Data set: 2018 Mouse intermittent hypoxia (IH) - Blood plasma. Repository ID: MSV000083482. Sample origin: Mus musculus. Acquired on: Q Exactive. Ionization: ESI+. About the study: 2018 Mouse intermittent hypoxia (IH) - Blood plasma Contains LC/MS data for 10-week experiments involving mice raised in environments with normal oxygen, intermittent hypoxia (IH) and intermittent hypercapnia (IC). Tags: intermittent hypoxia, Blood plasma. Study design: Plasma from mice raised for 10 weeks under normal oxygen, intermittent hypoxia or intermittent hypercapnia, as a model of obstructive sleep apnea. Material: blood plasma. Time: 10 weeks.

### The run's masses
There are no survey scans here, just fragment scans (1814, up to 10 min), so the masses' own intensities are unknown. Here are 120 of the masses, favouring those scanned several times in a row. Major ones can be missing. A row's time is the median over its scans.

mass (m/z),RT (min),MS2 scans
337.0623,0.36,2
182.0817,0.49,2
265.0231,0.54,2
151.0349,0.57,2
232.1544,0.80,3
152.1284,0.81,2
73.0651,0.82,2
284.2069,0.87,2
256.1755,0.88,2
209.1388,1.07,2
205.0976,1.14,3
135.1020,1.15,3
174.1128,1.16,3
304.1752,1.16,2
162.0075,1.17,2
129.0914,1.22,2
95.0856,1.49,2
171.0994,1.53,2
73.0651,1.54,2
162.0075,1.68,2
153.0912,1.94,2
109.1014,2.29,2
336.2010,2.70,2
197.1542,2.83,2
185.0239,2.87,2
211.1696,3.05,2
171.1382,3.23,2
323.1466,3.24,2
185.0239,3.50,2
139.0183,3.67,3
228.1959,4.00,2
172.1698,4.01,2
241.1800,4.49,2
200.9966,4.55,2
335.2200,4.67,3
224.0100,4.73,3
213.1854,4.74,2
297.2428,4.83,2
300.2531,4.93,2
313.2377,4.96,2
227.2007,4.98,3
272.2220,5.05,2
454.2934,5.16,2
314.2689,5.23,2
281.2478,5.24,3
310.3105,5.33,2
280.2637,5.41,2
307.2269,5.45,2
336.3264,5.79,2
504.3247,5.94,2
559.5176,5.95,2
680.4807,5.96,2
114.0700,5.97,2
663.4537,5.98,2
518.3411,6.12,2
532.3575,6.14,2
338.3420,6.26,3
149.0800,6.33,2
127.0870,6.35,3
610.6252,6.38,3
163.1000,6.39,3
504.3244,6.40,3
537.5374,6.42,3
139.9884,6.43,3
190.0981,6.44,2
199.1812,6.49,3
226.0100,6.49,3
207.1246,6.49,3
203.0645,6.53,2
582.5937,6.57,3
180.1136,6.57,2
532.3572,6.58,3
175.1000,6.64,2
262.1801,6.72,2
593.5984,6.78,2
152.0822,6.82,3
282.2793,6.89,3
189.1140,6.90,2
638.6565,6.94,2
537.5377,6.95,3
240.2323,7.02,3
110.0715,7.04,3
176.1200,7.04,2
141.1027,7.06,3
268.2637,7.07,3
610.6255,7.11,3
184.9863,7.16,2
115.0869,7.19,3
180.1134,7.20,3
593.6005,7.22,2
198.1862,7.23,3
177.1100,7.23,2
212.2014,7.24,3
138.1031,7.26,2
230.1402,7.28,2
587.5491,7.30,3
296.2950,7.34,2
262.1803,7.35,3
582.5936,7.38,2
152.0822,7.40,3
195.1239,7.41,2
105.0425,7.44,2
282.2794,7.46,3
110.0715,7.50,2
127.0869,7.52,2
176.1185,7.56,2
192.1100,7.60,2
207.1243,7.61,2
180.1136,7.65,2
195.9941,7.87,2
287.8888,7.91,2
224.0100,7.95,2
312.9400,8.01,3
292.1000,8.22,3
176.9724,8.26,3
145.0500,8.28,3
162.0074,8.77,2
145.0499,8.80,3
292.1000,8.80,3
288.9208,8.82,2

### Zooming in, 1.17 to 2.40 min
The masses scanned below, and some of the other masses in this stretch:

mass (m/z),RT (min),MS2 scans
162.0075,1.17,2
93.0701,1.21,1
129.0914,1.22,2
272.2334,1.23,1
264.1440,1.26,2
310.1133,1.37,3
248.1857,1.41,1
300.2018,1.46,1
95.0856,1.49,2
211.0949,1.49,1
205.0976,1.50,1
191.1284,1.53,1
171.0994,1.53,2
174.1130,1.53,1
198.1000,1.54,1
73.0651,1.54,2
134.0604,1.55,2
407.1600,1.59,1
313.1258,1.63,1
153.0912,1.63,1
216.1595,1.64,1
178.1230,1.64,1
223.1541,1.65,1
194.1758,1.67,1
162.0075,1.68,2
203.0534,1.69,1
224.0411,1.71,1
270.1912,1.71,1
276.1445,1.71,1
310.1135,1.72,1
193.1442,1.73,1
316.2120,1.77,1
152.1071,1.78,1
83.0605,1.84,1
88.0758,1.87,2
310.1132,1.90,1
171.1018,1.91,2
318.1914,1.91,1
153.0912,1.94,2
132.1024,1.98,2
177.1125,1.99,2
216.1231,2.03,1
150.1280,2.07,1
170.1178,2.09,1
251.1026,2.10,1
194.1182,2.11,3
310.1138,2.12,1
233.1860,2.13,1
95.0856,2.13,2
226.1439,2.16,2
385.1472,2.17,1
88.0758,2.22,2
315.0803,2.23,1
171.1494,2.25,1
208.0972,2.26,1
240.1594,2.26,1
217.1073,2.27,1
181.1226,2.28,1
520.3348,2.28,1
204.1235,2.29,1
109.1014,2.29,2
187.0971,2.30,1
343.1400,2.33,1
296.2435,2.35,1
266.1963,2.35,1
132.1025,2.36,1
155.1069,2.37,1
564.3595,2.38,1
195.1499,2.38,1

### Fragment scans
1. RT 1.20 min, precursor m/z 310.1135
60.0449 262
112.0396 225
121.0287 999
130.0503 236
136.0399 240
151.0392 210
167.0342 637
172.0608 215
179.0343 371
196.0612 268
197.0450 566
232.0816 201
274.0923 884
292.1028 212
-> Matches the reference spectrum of N-acetylneuraminate. Formula C11H19NO9, ion [M+H]+, structure CC(O)=NC1C(O)CC(O)(C(=O)O)OC1C(O)C(O)CO. Ambiguous: Aceneuramic acid (CC(=O)NC(C(O)CC(=O)C(=O)O)C(O)C(O)C(O)CO) fits too. Compound class: Organic oxygen compounds / Organooxygen compounds.
Peak formulas, by exact mass:
  m/z 292.1028 C11H18NO8+
  m/z 274.0923 C11H16NO7+
  m/z 232.0816 C9H14NO6+
  m/z 197.0450 C9H9O5+
  m/z 196.0612 C9H10NO4+
  m/z 179.0343 C9H7O4+
  m/z 172.0608 C7H10NO4+
  m/z 167.0342 C8H7O4+
  m/z 151.0392 C8H7O3+
  m/z 136.0399 C7H6NO2+
  m/z 130.0503 C5H8NO3+
  m/z 121.0287 C7H5O2+
  m/z 112.0396 C5H6NO2+
  m/z 60.0449 C2H6NO+

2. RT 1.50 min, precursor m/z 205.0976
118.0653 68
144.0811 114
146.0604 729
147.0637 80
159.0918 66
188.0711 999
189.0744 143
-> [M+H]+ of Tryptophan (C11H12N2O2); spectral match. NC(Cc1c[nH]c2ccccc12)C(=O)O Alternative with the same formula: O=C(O)CNCc1c[nH]c2ccccc12.
Peak formulas, by exact mass:
  m/z 188.0711 C11H10NO2+
  m/z 159.0918 C10H11N2+
  m/z 146.0604 C9H8NO+
  m/z 144.0811 C10H10N+
  m/z 118.0653 C8H8N+

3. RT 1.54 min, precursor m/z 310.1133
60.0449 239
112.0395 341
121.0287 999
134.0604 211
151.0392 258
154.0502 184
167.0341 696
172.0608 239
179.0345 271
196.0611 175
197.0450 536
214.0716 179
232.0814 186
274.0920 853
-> N-acetylneuraminate, C11H19NO9, [M+H]+, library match (level 2). SMILES CC(O)=NC1C(O)CC(O)(C(=O)O)OC1C(O)C(O)CO The spectrum does not separate it from Aceneuramic acid (CC(=O)NC(C(O)CC(=O)C(=O)O)C(O)C(O)C(O)CO).
Peak formulas, by exact mass:
  m/z 274.0920 C11H16NO7+
  m/z 232.0814 C9H14NO6+
  m/z 214.0716 C9H12NO5+
  m/z 197.0450 C9H9O5+
  m/z 196.0611 C9H10NO4+
  m/z 179.0345 C9H7O4+
  m/z 172.0608 C7H10NO4+
  m/z 167.0341 C8H7O4+
  m/z 154.0502 C7H8NO3+
  m/z 151.0392 C8H7O3+
  m/z 134.0604 C8H8NO+
  m/z 121.0287 C7H5O2+
  m/z 112.0395 C5H6NO2+
  m/z 60.0449 C2H6NO+

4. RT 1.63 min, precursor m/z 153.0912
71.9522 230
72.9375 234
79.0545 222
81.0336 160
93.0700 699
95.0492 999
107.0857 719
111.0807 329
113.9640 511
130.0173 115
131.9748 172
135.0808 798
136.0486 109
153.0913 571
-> Composition C9H13O2+; not identified further. Estimated probability 1.00.
Peak formulas, by exact mass:
  m/z 153.0913 C9H13O2+ (precursor)
  m/z 135.0808 C9H11O+
  m/z 111.0807 C7H11O+
  m/z 107.0857 C8H11+
  m/z 95.0492 C6H7O+
  m/z 93.0700 C7H9+
  m/z 81.0336 C5H5O+
  m/z 79.0545 C6H7+

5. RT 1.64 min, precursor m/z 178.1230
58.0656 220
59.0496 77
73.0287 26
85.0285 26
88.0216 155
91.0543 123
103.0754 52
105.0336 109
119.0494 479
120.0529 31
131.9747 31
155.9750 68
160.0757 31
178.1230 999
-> Composition C11H16NO+; not identified further. Estimated probability 1.00.
Peak formulas, by exact mass:
  m/z 178.1230 C11H16NO+ (precursor)
  m/z 119.0494 C8H7O+
  m/z 105.0336 C7H5O+
  m/z 91.0543 C7H7+
  m/z 59.0496 C3H7O+
  m/z 58.0656 C3H8N+
Structure candidates for C11H16NO [M]+, most likely first:
  0.40 trimethyl(phenacyl)azanium, C[N+](C)(C)CC(=O)c1ccccc1
  0.14 (2-formylphenyl)methyl-trimethylazanium, C[N+](C)(C)Cc1ccccc1C=O
  0.10 (3-formylphenyl)methyl-trimethylazanium, C[N+](C)(C)Cc1cccc(C=O)c1
  0.03 (4-formylphenyl)methyl-trimethylazanium, C[N+](C)(C)Cc1ccc(C=O)cc1
  0.33 not listed

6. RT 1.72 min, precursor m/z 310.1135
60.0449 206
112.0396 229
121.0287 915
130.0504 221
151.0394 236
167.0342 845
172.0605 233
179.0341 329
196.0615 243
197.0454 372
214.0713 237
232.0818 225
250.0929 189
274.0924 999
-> Putatively N-acetylneuraminate (C11H19NO9, [M+H]+): CC(O)=NC1C(O)CC(O)(C(=O)O)OC1C(O)C(O)CO Ambiguous: Aceneuramic acid (CC(=O)NC(C(O)CC(=O)C(=O)O)C(O)C(O)C(O)CO) fits too.
Peak formulas, by exact mass:
  m/z 274.0924 C11H16NO7+
  m/z 250.0929 C9H16NO7+
  m/z 232.0818 C9H14NO6+
  m/z 214.0713 C9H12NO5+
  m/z 197.0454 C9H9O5+
  m/z 196.0615 C9H10NO4+
  m/z 179.0341 C9H7O4+
  m/z 172.0605 C7H10NO4+
  m/z 167.0342 C8H7O4+
  m/z 151.0394 C8H7O3+
  m/z 130.0504 C5H8NO3+
  m/z 121.0287 C7H5O2+
  m/z 112.0396 C5H6NO2+
  m/z 60.0449 C2H6NO+

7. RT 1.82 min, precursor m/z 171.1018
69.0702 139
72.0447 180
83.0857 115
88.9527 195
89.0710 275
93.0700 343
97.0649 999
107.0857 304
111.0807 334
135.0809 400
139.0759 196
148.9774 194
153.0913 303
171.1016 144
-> Composition C9H15O3+; not identified further. Estimated probability 0.99.
Peak formulas, by exact mass:
  m/z 171.1016 C9H15O3+ (precursor)
  m/z 153.0913 C9H13O2+
  m/z 139.0759 C8H11O2+
  m/z 135.0809 C9H11O+
  m/z 111.0807 C7H11O+
  m/z 107.0857 C8H11+
  m/z 97.0649 C6H9O+
  m/z 93.0700 C7H9+
  m/z 83.0857 C6H11+
  m/z 69.0702 C5H9+

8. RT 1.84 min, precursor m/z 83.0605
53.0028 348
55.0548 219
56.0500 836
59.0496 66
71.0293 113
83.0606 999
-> C4H7N2+; most likely C4H6N2 as [M+H]+. No structure assigned. Estimated probability 0.96.
Peak formulas, by exact mass:
  m/z 83.0606 C4H7N2+ (precursor)
  m/z 56.0500 C3H6N+
Structure candidates for C4H6N2 [M+H]+, most likely first:
  0.48 Fomepizole, Cc1cn[nH]c1
  0.06 4-methylimidazole, Cc1cnc[nH]1
  0.46 not listed

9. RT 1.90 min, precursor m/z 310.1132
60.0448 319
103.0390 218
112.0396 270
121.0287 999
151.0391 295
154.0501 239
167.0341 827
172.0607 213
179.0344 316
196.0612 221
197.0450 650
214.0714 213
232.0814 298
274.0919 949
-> [M+H]+, C11H19NO9, CC(O)=NC1C(O)CC(O)(C(=O)O)OC1C(O)C(O)CO, N-acetylneuraminate [level 2] The isomer Aceneuramic acid (CC(=O)NC(C(O)CC(=O)C(=O)O)C(O)C(O)C(O)CO) fits about as well.
Peak formulas, by exact mass:
  m/z 274.0919 C11H16NO7+
  m/z 232.0814 C9H14NO6+
  m/z 214.0714 C9H12NO5+
  m/z 197.0450 C9H9O5+
  m/z 196.0612 C9H10NO4+
  m/z 179.0344 C9H7O4+
  m/z 172.0607 C7H10NO4+
  m/z 167.0341 C8H7O4+
  m/z 154.0501 C7H8NO3+
  m/z 151.0391 C8H7O3+
  m/z 121.0287 C7H5O2+
  m/z 112.0396 C5H6NO2+
  m/z 103.0390 C4H7O3+
  m/z 60.0448 C2H6NO+

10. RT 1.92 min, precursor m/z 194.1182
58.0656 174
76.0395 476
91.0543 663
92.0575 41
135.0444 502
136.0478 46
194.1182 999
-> Composition C11H16NO2+; not identified further. Estimated probability 1.00.
Peak formulas, by exact mass:
  m/z 194.1182 C11H16NO2+ (precursor)
  m/z 135.0444 C8H7O2+
  m/z 91.0543 C7H7+
  m/z 76.0395 C2H6NO2+
  m/z 58.0656 C3H8N+

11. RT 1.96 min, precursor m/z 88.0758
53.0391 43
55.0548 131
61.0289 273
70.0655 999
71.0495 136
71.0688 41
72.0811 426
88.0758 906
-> C4H10NO+; most likely C4H9NO as [M+H]+. No structure assigned. Estimated probability 0.94.
Peak formulas, by exact mass:
  m/z 88.0758 C4H10NO+ (precursor)
  m/z 71.0495 C4H7O+
  m/z 70.0655 C4H8N+
  m/z 53.0391 C4H5+
Structure candidates for C4H9NO [M+H]+, most likely first:
  0.39 Isobutyramide, CC(C)C(N)=O
  0.05 3-aminobutan-2-one, CC(=O)C(C)N
  0.56 not listed

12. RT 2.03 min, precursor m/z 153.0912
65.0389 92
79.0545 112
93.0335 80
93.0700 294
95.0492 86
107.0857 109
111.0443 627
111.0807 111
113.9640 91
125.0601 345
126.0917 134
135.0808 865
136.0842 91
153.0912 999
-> Composition C9H13O2+; not identified further. Estimated probability 0.99.
Peak formulas, by exact mass:
  m/z 153.0912 C9H13O2+ (precursor)
  m/z 135.0808 C9H11O+
  m/z 125.0601 C7H9O2+
  m/z 111.0807 C7H11O+
  m/z 111.0443 C6H7O2+
  m/z 107.0857 C8H11+
  m/z 95.0492 C6H7O+
  m/z 93.0700 C7H9+
  m/z 93.0335 C6H5O+
  m/z 79.0545 C6H7+
  m/z 65.0389 C5H5+

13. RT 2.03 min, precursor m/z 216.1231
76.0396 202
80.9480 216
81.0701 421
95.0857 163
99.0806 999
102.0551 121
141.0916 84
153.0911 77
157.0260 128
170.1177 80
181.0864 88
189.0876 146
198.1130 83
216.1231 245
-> C10H18NO4+; most likely C10H17NO4 as [M+H]+. No structure assigned. Estimated probability 0.91. Class: Carboxylic acids and derivatives.
Peak formulas, by exact mass:
  m/z 216.1231 C10H18NO4+ (precursor)
  m/z 198.1130 C10H16NO3+
  m/z 181.0864 C10H13O3+
  m/z 170.1177 C9H16NO2+
  m/z 153.0911 C9H13O2+
  m/z 141.0916 C8H13O2+
  m/z 102.0551 C4H8NO2+
  m/z 99.0806 C6H11O+
  m/z 95.0857 C7H11+
  m/z 81.0701 C6H9+
  m/z 76.0396 C2H6NO2+
Structure candidates for C10H17NO4 [M+H]+, most likely first:
  0.15 CC1CCCC(CC(=O)NCC(=O)O)O1 (in silico)
  0.85 not listed

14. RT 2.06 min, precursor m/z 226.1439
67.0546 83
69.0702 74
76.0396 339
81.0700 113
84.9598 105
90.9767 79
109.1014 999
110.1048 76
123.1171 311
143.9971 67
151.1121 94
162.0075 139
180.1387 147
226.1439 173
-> C12H20NO3+; most likely C12H19NO3 as [M+H]+. No structure assigned. Estimated probability 0.73. Class: Carboxylic acids and derivatives.
Peak formulas, by exact mass:
  m/z 226.1439 C12H20NO3+ (precursor)
  m/z 180.1387 C11H18NO+
  m/z 151.1121 C10H15O+
  m/z 123.1171 C9H15+
  m/z 109.1014 C8H13+
  m/z 81.0700 C6H9+
  m/z 76.0396 C2H6NO2+
  m/z 69.0702 C5H9+
  m/z 67.0546 C5H7+

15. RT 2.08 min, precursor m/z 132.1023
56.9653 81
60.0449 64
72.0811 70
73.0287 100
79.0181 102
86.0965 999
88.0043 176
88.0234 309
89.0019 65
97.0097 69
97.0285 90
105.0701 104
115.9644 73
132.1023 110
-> C6H14NO2+; most likely C6H13NO2 as [M+H]+. No structure assigned. Estimated probability 0.95. Class: Carboxylic acids and derivatives.
Peak formulas, by exact mass:
  m/z 132.1023 C6H14NO2+ (precursor)
  m/z 86.0965 C5H12N+
  m/z 73.0287 C3H5O2+
  m/z 72.0811 C4H10N+
  m/z 60.0449 C2H6NO+
Structure candidates for C6H13NO2 [M+H]+, most likely first:
  0.48 Leucine, CC(C)CC(N)C(=O)O
  0.08 Isoleucine, CCC(C)C(N)C(=O)O
  0.03 Norleucine, CCCCC(N)C(=O)O
  0.41 not listed

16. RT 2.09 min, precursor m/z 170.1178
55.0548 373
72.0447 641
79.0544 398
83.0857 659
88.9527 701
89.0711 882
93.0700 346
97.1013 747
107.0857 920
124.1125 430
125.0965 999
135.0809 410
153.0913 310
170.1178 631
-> Composition C9H16NO2+; not identified further. Estimated probability 1.00.
Peak formulas, by exact mass:
  m/z 170.1178 C9H16NO2+ (precursor)
  m/z 153.0913 C9H13O2+
  m/z 135.0809 C9H11O+
  m/z 125.0965 C8H13O+
  m/z 124.1125 C8H14N+
  m/z 107.0857 C8H11+
  m/z 97.1013 C7H13+
  m/z 93.0700 C7H9+
  m/z 83.0857 C6H11+
  m/z 79.0544 C6H7+
  m/z 72.0447 C3H6NO+
  m/z 55.0548 C4H7+

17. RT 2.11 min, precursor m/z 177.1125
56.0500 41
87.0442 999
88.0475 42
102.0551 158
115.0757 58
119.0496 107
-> C8H17O4+; most likely C8H16O4 as [M+H]+. No structure assigned. Estimated probability 0.92.
Peak formulas, by exact mass:
  m/z 115.0757 C6H11O2+
  m/z 87.0442 C4H7O2+
Structure candidates for C8H16O4 [M+H]+, most likely first:
  0.14 2-(2-ethoxyethoxy)ethyl acetate, CCOCCOCCOC(C)=O
  0.86 not listed

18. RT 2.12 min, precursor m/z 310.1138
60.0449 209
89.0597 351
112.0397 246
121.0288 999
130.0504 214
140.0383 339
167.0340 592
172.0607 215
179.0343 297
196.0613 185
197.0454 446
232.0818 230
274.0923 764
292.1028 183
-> Neutral formula C11H19NO9 ([M+H]+); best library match N-acetylneuraminate, SMILES CC(O)=NC1C(O)CC(O)(C(=O)O)OC1C(O)C(O)CO. Ambiguous: Aceneuramic acid (CC(=O)NC(C(O)CC(=O)C(=O)O)C(O)C(O)C(O)CO) fits too.
Peak formulas, by exact mass:
  m/z 292.1028 C11H18NO8+
  m/z 274.0923 C11H16NO7+
  m/z 232.0818 C9H14NO6+
  m/z 197.0454 C9H9O5+
  m/z 196.0613 C9H10NO4+
  m/z 179.0343 C9H7O4+
  m/z 172.0607 C7H10NO4+
  m/z 167.0340 C8H7O4+
  m/z 130.0504 C5H8NO3+
  m/z 121.0288 C7H5O2+
  m/z 112.0397 C5H6NO2+
  m/z 60.0449 C2H6NO+

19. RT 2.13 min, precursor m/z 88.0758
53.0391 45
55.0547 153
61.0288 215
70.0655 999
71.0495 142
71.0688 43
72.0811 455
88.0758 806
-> C4H10NO+; most likely C4H9NO as [M+H]+. No structure assigned. Estimated probability 0.94.
Peak formulas, by exact mass:
  m/z 88.0758 C4H10NO+ (precursor)
  m/z 71.0495 C4H7O+
  m/z 70.0655 C4H8N+
  m/z 53.0391 C4H5+
Structure candidates for C4H9NO [M+H]+, most likely first:
  0.39 Isobutyramide, CC(C)C(N)=O
  0.05 3-aminobutan-2-one, CC(=O)C(C)N
  0.56 not listed

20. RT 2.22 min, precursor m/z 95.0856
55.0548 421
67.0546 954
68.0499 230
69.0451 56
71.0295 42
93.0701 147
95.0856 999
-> Composition C7H11+; not identified further. May be an in-source fragment. Estimated probability 1.00.
Peak formulas, by exact mass:
  m/z 95.0856 C7H11+ (precursor)
  m/z 67.0546 C5H7+
  m/z 55.0548 C4H7+

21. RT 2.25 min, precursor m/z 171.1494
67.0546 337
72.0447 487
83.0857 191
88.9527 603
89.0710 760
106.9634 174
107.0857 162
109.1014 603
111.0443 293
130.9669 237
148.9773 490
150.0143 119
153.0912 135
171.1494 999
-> Composition C9H19N2O+; not identified further. Estimated probability 0.96.
Peak formulas, by exact mass:
  m/z 171.1494 C9H19N2O+ (precursor)
  m/z 109.1014 C8H13+
  m/z 107.0857 C8H11+
  m/z 89.0710 C3H9N2O+
  m/z 83.0857 C6H11+
  m/z 72.0447 C3H6NO+
  m/z 67.0546 C5H7+
Structure candidates for C9H18N2O [M+H]+, most likely first:
  0.37 3-Cyclohexyl-1,1-dimethylurea, CN(C)C(=O)NC1CCCCC1
  0.63 not listed

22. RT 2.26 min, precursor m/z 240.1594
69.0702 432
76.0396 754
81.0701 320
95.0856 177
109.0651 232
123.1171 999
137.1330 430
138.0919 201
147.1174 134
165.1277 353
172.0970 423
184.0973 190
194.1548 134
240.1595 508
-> C13H22NO3+; most likely C13H21NO3 as [M+H]+. No structure assigned. Estimated probability 0.75. Class: Carboxylic acids and derivatives.
Peak formulas, by exact mass:
  m/z 240.1595 C13H22NO3+ (precursor)
  m/z 194.1548 C12H20NO+
  m/z 184.0973 C9H14NO3+
  m/z 172.0970 C8H14NO3+
  m/z 165.1277 C11H17O+
  m/z 147.1174 C11H15+
  m/z 138.0919 C8H12NO+
  m/z 137.1330 C10H17+
  m/z 123.1171 C9H15+
  m/z 109.0651 C7H9O+
  m/z 95.0856 C7H11+
  m/z 81.0701 C6H9+
  m/z 76.0396 C2H6NO2+
  m/z 69.0702 C5H9+
Structure candidates for C13H21NO3 [M+H]+, most likely first:
  0.10 CC(C)=CCCC(C)=CCC(=O)NCC(=O)O (in silico)
  0.04 C=C(C)C(CC=C(C)C)CC(=O)NCC(=O)O (in silico)
  0.86 not listed

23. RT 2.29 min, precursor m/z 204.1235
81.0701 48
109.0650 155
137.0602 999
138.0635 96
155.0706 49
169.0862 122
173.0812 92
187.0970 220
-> Composition C9H18NO4+; not identified further. Estimated probability 1.00.
Peak formulas, by exact mass:
  m/z 187.0970 C9H15O4+
  m/z 173.0812 C8H13O4+
  m/z 169.0862 C9H13O3+
  m/z 155.0706 C8H11O3+
  m/z 137.0602 C8H9O2+
  m/z 109.0650 C7H9O+
  m/z 81.0701 C6H9+

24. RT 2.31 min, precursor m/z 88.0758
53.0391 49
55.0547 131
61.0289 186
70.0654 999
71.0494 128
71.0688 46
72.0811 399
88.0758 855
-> C4H10NO+; most likely C4H9NO as [M+H]+. No structure assigned. Estimated probability 0.94.
Peak formulas, by exact mass:
  m/z 88.0758 C4H10NO+ (precursor)
  m/z 71.0494 C4H7O+
  m/z 70.0654 C4H8N+
  m/z 53.0391 C4H5+
Structure candidates for C4H9NO [M+H]+, most likely first:
  0.39 Isobutyramide, CC(C)C(N)=O
  0.05 3-aminobutan-2-one, CC(=O)C(C)N
  0.56 not listed

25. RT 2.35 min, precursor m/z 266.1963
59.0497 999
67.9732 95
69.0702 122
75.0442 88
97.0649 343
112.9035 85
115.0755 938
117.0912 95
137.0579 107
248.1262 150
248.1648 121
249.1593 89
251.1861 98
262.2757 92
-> C12H28NO5+; most likely C12H24O5 as [M+NH4]+. No structure assigned. Estimated probability 0.95. Class: Organooxygen compounds.
Peak formulas, by exact mass:
  m/z 117.0912 C6H13O2+
  m/z 115.0755 C6H11O2+
  m/z 97.0649 C6H9O+
  m/z 75.0442 C3H7O2+
  m/z 69.0702 C5H9+
  m/z 59.0497 C3H7O+

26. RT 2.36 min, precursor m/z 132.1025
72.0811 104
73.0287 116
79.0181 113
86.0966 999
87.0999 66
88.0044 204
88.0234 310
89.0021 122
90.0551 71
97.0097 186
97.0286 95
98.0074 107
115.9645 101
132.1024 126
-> C6H14NO2+; most likely C6H13NO2 as [M+H]+. No structure assigned. Estimated probability 0.94. Class: Carboxylic acids and derivatives.
Peak formulas, by exact mass:
  m/z 132.1024 C6H14NO2+ (precursor)
  m/z 90.0551 C3H8NO2+
  m/z 86.0966 C5H12N+
  m/z 73.0287 C3H5O2+
  m/z 72.0811 C4H10N+
Structure candidates for C6H13NO2 [M+H]+, most likely first:
  0.48 Leucine, CC(C)CC(N)C(=O)O
  0.08 Isoleucine, CCC(C)C(N)C(=O)O
  0.03 Norleucine, CCCCC(N)C(=O)O
  0.41 not listed

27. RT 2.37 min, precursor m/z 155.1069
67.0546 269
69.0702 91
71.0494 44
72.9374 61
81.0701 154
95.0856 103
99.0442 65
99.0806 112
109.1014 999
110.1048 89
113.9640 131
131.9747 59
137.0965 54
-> Composition C9H15O2+; not identified further. May be an in-source fragment. Estimated probability 1.00.
Peak formulas, by exact mass:
  m/z 137.0965 C9H13O+
  m/z 109.1014 C8H13+
  m/z 99.0806 C6H11O+
  m/z 99.0442 C5H7O2+
  m/z 95.0856 C7H11+
  m/z 81.0701 C6H9+
  m/z 71.0494 C4H7O+
  m/z 69.0702 C5H9+
  m/z 67.0546 C5H7+

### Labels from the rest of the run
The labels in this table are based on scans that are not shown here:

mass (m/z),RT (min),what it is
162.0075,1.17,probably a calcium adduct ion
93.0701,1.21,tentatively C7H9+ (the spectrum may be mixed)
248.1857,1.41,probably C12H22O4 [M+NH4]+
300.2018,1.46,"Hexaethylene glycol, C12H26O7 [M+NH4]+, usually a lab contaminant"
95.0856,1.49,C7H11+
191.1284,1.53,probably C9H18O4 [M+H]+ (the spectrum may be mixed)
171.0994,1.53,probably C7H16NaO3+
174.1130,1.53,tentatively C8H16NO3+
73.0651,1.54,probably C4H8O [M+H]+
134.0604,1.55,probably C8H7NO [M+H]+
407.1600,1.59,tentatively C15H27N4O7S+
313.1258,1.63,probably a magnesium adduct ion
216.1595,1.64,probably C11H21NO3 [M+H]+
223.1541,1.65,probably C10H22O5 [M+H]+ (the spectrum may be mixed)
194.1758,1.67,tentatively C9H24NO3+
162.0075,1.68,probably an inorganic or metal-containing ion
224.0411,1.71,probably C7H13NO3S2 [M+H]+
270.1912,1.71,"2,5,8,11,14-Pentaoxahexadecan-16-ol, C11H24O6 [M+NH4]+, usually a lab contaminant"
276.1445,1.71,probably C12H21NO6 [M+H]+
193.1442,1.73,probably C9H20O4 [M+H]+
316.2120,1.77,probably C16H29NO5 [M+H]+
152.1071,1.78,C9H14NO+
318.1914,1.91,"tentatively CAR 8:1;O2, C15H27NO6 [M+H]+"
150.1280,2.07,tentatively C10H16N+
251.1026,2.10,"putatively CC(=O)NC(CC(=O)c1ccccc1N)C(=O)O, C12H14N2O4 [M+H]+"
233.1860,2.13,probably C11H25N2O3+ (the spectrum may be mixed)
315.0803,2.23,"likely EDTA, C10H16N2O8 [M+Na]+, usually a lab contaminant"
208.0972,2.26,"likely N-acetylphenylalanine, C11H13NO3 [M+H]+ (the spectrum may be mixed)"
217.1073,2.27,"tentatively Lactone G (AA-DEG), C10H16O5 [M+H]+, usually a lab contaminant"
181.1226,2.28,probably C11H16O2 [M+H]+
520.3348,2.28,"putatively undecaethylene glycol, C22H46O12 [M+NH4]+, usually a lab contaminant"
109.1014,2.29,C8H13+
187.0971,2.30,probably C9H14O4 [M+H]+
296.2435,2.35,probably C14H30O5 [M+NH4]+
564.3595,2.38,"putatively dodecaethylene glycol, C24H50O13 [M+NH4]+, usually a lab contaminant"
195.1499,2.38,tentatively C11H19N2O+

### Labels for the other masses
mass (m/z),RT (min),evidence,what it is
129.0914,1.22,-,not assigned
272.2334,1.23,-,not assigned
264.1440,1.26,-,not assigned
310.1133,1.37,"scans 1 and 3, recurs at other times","putatively N-acetylneuraminate or an isomer, C11H19NO9 [M+H]+ (perhaps background, or a peak's tail)"
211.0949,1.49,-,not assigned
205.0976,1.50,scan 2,"putatively Tryptophan or an isomer, C11H12N2O2 [M+H]+"
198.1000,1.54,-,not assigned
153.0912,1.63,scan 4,C9H13O2+
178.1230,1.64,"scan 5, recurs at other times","C11H16NO+ (perhaps background, or a peak's tail)"
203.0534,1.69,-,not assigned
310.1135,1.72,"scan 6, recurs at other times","putatively N-acetylneuraminate or an isomer, C11H19NO9 [M+H]+ (perhaps background, or a peak's tail)"
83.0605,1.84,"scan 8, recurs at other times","probably C4H6N2 [M+H]+ (perhaps background, or a peak's tail)"
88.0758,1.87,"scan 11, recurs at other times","probably C4H9NO [M+H]+ (perhaps background, or a peak's tail)"
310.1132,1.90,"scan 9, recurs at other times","putatively N-acetylneuraminate or an isomer, C11H19NO9 [M+H]+ (perhaps background, or a peak's tail)"
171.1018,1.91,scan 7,C9H15O3+
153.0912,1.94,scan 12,C9H13O2+
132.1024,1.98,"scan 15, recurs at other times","probably C6H13NO2 [M+H]+ (perhaps background, or a peak's tail)"
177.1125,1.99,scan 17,probably C8H16O4 [M+H]+
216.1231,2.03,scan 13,probably C10H17NO4 [M+H]+
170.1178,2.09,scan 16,C9H16NO2+
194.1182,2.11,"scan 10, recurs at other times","C11H16NO2+ (perhaps background, or a peak's tail)"
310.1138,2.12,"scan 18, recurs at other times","putatively N-acetylneuraminate or an isomer, C11H19NO9 [M+H]+ (perhaps background, or a peak's tail)"
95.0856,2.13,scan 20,C7H11+
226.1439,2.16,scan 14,probably C12H19NO3 [M+H]+
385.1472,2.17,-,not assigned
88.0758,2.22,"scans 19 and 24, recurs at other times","probably C4H9NO [M+H]+ (perhaps background, or a peak's tail)"
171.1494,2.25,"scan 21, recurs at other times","C9H19N2O+ (perhaps background, or a peak's tail)"
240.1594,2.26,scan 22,probably C13H21NO3 [M+H]+
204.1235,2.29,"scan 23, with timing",probably [M+NH4]+ of the molecule that gives 187.0971 (C9H14O4)
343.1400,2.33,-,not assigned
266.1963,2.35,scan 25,probably C12H24O5 [M+NH4]+
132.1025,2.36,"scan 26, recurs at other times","probably C6H13NO2 [M+H]+ (perhaps background, or a peak's tail)"
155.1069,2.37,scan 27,C9H15O2+

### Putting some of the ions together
- At 2.30 min, 2 masses probably come from one molecule, C9H14O4: 187.0971 [M+H]+ and 204.1235 [M+NH4]+.